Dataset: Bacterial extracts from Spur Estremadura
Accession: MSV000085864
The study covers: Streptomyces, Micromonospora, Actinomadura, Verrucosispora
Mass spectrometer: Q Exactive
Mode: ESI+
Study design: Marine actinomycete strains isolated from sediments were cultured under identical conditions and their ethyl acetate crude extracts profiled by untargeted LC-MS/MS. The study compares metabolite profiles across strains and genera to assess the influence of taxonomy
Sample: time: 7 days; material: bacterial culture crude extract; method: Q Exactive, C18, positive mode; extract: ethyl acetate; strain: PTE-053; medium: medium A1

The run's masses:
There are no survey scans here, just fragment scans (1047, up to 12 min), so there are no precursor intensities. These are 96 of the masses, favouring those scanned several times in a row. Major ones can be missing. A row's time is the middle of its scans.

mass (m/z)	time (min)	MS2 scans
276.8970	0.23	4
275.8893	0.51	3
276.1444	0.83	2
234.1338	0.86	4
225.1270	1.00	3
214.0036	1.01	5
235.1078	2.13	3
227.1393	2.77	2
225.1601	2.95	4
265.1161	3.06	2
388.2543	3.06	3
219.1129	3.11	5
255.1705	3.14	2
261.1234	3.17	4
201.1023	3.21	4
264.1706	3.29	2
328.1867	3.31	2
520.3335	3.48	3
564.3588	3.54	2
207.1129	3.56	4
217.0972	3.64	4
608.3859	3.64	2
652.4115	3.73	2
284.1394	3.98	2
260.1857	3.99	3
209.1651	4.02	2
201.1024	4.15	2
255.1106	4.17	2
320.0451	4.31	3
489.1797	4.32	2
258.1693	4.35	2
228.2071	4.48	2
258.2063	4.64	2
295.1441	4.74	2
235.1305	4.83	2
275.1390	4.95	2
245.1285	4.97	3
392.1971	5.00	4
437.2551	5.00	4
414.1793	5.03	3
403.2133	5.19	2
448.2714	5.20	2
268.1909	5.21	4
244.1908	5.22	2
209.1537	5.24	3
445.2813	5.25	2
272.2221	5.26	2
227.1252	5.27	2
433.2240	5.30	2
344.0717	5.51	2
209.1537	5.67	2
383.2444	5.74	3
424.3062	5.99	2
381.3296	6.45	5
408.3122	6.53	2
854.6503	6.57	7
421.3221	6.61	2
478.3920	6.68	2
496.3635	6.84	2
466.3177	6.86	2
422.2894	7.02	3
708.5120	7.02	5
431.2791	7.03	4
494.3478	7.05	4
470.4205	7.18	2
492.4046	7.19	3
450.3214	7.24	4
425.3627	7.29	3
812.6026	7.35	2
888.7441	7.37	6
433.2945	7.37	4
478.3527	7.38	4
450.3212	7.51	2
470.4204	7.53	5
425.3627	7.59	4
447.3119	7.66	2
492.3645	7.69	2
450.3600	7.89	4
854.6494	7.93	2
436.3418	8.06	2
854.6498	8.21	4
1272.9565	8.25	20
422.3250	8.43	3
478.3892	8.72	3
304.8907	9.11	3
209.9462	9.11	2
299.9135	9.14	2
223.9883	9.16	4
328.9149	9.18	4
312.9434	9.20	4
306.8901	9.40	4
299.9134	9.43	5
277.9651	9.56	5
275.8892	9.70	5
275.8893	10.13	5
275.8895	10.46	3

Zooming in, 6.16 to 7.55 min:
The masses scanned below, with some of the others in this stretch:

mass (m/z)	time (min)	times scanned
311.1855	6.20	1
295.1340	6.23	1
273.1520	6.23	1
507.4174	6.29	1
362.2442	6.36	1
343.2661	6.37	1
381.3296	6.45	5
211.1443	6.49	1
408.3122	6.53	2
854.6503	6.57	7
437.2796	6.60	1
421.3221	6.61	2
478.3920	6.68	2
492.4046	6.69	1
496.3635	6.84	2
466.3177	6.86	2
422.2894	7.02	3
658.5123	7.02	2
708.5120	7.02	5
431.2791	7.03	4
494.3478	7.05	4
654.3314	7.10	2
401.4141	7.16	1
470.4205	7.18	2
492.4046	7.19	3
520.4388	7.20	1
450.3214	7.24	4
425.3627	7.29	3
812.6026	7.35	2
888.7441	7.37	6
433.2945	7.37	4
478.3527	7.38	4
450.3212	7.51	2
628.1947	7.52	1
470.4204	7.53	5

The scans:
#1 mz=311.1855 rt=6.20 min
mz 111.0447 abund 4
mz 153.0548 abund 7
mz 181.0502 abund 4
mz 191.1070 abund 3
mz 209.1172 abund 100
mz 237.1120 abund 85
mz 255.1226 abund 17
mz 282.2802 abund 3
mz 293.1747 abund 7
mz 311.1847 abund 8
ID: Ion C17H27O5+, likely [M+H]+ of C17H26O5; structure open.
Peak formulas, by exact mass:
- 153.0548 C8H9O3+ (C9H18O2 lost)
- 181.0502 C9H9O4+ (C8H18O lost)
- 209.1172 C12H17O3+ (C5H10O2 lost)
- 237.1120 C13H17O4+ (C4H10O lost)
- 255.1226 C13H19O5+ (C4H8 lost)
- 293.1747 C17H25O4+ (H2O lost)
- 311.1847 C17H27O5+ precursor

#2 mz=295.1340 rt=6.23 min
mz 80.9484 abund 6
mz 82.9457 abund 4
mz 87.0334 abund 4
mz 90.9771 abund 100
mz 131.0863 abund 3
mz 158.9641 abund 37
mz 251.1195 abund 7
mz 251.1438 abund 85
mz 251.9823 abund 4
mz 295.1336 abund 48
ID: Ion formula C14H24NaO3S+; adduct and structure open. Another ion of the same compound would help confirm this. Some main peaks are unassigned, so the spectrum may be mixed.

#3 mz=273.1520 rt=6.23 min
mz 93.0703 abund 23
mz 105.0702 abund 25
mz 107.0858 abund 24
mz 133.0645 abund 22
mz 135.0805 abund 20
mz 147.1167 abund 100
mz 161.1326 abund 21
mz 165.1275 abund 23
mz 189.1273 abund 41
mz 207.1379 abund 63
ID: Tentative composition C14H25O3S+.
Peak formulas, by exact mass:
- 93.0703 C7H9+ (C7H16O3S lost)
- 105.0702 C8H9+
- 107.0858 C8H11+ (C6H14O3S lost)
- 133.0645 C9H9O+
- 135.0805 C9H11O+
- 147.1167 C11H15+
- 161.1326 C12H17+
- 165.1275 C11H17O+ (C3H8O2S lost)
- 189.1273 C13H17O+
- 207.1379 C13H19O2+

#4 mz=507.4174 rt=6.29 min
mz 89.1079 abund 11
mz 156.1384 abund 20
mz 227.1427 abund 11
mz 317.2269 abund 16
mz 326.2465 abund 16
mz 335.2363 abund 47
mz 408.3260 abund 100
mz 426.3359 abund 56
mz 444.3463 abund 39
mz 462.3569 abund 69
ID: Tentative composition C30H55N2O4+.
Peak formulas, by exact mass:
- 89.1079 C4H13N2+
- 156.1384 C9H18NO+
- 227.1427 C16H19O+
- 408.3260 C28H42NO+
- 426.3359 C28H44NO2+
- 444.3463 C28H46NO3+
- 462.3569 C28H48NO4+ (C2H7N lost)

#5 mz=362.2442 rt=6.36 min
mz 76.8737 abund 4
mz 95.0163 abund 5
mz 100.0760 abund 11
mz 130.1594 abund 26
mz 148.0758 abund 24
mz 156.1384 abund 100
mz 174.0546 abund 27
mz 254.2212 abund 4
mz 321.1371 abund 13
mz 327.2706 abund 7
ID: Tentative composition C20H32N3O3+.
Peak formulas, by exact mass:
- 100.0760 C5H10NO+
- 130.1594 C8H20N+
- 148.0758 C9H10NO+
- 156.1384 C9H18NO+
- 174.0546 C10H8NO2+ (C10H24N2O lost)

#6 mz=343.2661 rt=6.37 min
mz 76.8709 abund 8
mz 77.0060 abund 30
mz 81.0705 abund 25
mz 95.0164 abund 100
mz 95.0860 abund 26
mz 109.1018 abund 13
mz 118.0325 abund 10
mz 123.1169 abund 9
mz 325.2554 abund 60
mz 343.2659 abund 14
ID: Ion C20H39O2S+, likely [M+H]+ of C20H38O2S; structure open.
Ranked candidates for C20H38O2S [M+H]+:
- CCCCCC=CCC=CCCCCCCCCS(=O)CCO (in silico) 0.18
- something else 0.82
Peak formulas, by exact mass:
- 77.0060 C2H5OS+
- 81.0705 C6H9+
- 95.0164 C2H7O2S+
- 95.0860 C7H11+
- 109.1018 C8H13+
- 123.1169 C9H15+
- 325.2554 C20H37OS+ (H2O lost)
- 343.2659 C20H39O2S+ precursor

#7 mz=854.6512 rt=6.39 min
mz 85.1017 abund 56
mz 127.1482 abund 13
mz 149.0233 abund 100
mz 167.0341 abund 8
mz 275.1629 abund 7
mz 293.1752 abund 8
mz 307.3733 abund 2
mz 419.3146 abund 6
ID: [2M+NH4]+ of C26H42O4; a weak lead is Diisononyl phthalate, CC(C)CCCCCCOC(=O)c1ccccc1C(=O)OCCCCCCC(C)C or something close to it. Another ion of the same compound would help confirm this.
Peak formulas, by exact mass:
- 85.1017 C6H13+
- 127.1482 C9H19+
- 149.0233 C8H5O3+
- 167.0341 C8H7O4+
- 293.1752 C17H25O4+
- 419.3146 C26H43O4+

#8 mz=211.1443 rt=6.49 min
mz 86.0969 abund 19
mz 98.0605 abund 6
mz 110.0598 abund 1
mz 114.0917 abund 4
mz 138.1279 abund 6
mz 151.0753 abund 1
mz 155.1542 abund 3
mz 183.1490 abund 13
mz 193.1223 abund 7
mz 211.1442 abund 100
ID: [M+H]+ of C11H18N2O2; a weak lead is Cyclo(proline-leucine), CC(C)CC1NC(=O)C2CCCN2C1=O or something close to it. Class: Carboxylic acids and derivatives.
Ranked candidates for C11H18N2O2 [M+H]+:
- Cyclo(proline-leucine), CC(C)CC1NC(=O)C2CCCN2C1=O 0.22
- CCCCC1NC(=O)C2CCCN2C1=O 0.06
- something else 0.72
Peak formulas, by exact mass:
- 86.0969 C5H12N+ (C6H7NO2 lost)
- 98.0605 C5H8NO+ (C6H11NO lost)
- 110.0598 C6H8NO+ (C5H11NO lost)
- 114.0917 C6H12NO+ (C5H7NO lost)
- 138.1279 C9H16N+ (C2H3NO2 lost)
- 151.0753 C9H11O2+ (C2H8N2 lost)
- 155.1542 C9H19N2+ (C2O2 lost)
- 183.1490 C10H19N2O+ (CO lost)
- 211.1442 C11H19N2O2+ precursor

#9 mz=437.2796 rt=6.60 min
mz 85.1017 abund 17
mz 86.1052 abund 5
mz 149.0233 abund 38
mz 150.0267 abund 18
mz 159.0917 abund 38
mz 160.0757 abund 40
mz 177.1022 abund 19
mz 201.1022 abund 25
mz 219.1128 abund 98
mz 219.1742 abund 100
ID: Tentative composition C27H37N2O3+.
Peak formulas, by exact mass:
- 85.1017 C6H13+
- 149.0233 C8H5O3+
- 159.0917 C10H11N2+
- 160.0757 C10H10NO+
- 177.1022 C10H13N2O+
- 201.1022 C12H13N2O+
- 219.1128 C12H15N2O2+
- 219.1742 C15H23O+

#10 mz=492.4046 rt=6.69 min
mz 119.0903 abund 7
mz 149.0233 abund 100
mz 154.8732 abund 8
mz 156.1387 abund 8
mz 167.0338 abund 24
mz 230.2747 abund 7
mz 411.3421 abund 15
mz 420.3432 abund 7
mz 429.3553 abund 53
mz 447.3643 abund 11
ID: Tentative composition C30H54NO4+.
Ranked candidates for C30H50O4 [M+NH4]+:
- Diundecyl phthalate, CCCCCCCCCCCOC(=O)c1ccccc1C(=O)OCCCCCCCCCCC 0.36
- bis(9-methyldecyl) benzene-1,2-dicarboxylate, CC(C)CCCCCCCCOC(=O)c1ccccc1C(=O)OCCCCCCCCC(C)C 0.06
- bis(2-methyldecyl) benzene-1,2-dicarboxylate, CCCCCCCCC(C)COC(=O)c1ccccc1C(=O)OCC(C)CCCCCCCC 0.05
- something else 0.53
Peak formulas, by exact mass:
- 149.0233 C8H5O3+
- 156.1387 C9H18NO+
- 167.0338 C8H7O4+

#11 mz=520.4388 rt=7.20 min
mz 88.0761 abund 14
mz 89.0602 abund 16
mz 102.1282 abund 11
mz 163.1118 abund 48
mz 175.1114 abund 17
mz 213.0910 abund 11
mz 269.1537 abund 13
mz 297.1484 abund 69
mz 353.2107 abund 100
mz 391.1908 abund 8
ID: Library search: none. No confident formula. Small ions: 102.1282 C6H16N+, 89.0602 C4H9O2+, 88.0761 C4H10NO+.

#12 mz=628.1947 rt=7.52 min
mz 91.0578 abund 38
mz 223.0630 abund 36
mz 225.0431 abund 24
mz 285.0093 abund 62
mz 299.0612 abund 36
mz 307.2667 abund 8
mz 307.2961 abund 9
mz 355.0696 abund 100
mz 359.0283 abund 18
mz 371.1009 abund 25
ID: Reads as siloxane background ion.

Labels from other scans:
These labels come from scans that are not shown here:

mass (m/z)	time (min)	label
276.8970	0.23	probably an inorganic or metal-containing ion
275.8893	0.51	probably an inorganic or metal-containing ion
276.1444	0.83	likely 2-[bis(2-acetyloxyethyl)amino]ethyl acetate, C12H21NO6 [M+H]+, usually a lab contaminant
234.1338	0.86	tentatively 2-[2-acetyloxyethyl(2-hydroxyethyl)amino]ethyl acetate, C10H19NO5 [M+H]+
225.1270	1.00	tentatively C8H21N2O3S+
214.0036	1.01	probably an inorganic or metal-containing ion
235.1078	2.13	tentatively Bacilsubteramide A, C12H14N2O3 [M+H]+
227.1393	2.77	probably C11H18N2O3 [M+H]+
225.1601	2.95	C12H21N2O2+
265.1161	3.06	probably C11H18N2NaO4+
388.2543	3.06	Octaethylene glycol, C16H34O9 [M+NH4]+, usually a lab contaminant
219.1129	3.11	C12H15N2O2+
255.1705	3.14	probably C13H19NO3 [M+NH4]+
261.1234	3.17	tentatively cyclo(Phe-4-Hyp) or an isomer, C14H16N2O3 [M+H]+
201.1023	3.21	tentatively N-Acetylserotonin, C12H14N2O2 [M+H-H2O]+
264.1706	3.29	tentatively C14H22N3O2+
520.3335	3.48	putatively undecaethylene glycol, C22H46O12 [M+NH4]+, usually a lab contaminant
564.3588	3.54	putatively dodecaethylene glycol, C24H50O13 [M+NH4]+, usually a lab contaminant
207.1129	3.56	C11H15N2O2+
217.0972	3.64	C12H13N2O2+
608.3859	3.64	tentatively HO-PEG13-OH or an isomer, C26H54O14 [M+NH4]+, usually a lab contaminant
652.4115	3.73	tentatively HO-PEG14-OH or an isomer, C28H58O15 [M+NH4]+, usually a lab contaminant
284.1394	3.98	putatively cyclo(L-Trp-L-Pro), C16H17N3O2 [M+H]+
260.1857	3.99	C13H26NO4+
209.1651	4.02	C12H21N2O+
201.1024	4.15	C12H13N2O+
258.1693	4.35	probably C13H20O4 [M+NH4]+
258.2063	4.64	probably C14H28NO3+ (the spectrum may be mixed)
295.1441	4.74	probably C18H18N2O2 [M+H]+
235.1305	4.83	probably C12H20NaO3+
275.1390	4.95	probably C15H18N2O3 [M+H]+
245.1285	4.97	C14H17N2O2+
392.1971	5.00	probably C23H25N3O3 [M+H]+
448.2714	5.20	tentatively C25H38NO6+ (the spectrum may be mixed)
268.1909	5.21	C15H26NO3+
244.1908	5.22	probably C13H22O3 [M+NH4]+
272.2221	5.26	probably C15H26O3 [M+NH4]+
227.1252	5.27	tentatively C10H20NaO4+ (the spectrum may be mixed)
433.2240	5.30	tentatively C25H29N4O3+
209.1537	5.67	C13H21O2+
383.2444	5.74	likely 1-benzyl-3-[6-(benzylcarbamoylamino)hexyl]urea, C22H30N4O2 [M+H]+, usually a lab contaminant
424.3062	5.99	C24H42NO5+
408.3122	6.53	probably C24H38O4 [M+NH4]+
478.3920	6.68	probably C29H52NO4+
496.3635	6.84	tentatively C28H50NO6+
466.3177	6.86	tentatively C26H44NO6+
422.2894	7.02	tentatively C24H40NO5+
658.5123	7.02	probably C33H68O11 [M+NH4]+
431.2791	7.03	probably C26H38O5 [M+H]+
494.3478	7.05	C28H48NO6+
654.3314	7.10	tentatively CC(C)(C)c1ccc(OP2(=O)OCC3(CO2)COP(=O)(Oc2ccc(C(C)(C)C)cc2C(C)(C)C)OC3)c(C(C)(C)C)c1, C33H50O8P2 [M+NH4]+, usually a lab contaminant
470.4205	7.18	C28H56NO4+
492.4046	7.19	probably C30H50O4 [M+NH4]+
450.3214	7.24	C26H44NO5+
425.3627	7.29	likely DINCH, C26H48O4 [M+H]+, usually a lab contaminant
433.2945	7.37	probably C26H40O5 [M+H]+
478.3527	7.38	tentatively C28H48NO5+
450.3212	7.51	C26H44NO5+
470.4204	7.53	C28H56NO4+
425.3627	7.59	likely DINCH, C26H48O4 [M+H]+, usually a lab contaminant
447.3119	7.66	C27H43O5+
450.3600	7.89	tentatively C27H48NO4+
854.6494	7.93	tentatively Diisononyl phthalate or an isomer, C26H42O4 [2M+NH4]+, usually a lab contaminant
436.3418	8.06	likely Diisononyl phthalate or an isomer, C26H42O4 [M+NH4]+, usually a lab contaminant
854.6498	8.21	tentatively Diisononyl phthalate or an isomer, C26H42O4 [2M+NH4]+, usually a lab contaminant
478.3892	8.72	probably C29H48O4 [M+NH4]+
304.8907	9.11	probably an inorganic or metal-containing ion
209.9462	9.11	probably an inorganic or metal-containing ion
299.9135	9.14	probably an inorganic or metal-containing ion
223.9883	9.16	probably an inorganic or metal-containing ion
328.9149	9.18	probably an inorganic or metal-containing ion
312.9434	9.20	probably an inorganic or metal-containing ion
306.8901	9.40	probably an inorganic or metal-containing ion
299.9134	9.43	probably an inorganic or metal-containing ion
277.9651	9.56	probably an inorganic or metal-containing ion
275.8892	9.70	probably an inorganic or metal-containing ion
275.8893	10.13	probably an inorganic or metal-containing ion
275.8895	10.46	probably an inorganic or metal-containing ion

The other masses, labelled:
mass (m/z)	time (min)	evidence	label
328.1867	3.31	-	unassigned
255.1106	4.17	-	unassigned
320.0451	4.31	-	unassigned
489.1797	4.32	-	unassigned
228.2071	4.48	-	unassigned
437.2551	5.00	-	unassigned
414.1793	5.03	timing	probably [M+Na]+ of the molecule that gives 392.1971 (C23H25N3O3)
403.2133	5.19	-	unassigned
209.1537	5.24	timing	probably [M+H-H2O]+ of the molecule that gives 244.1908 (C13H22O3)
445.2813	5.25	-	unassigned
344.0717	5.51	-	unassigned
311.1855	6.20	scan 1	probably C17H26O5 [M+H]+
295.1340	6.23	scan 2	probably C14H24NaO3S+ (the spectrum may be mixed)
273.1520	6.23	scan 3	tentatively C14H25O3S+
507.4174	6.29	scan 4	tentatively C30H55N2O4+
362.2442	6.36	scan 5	tentatively C20H32N3O3+
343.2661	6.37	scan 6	probably C20H38O2S [M+H]+
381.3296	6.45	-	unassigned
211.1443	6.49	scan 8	tentatively Cyclo(proline-leucine) or an isomer, C11H18N2O2 [M+H]+
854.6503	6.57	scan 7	tentatively Diisononyl phthalate or an isomer, C26H42O4 [2M+NH4]+, usually a lab contaminant
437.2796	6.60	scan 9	tentatively C27H37N2O3+
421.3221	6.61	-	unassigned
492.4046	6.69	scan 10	tentatively C30H54NO4+
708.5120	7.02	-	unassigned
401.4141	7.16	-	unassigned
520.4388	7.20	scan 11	unassigned
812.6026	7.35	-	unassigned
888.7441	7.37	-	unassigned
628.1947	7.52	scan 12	probably a siloxane background ion
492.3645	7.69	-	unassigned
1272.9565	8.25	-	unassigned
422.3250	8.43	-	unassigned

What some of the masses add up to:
- At 5.00 min, 2 masses probably come from one molecule, C23H25N3O3: 392.1971 [M+H]+ and 414.1793 [M+Na]+.
- At 5.22 min, 2 masses probably come from one molecule, C13H22O3: 244.1908 [M+NH4]+ and 209.1537 [M+H-H2O]+.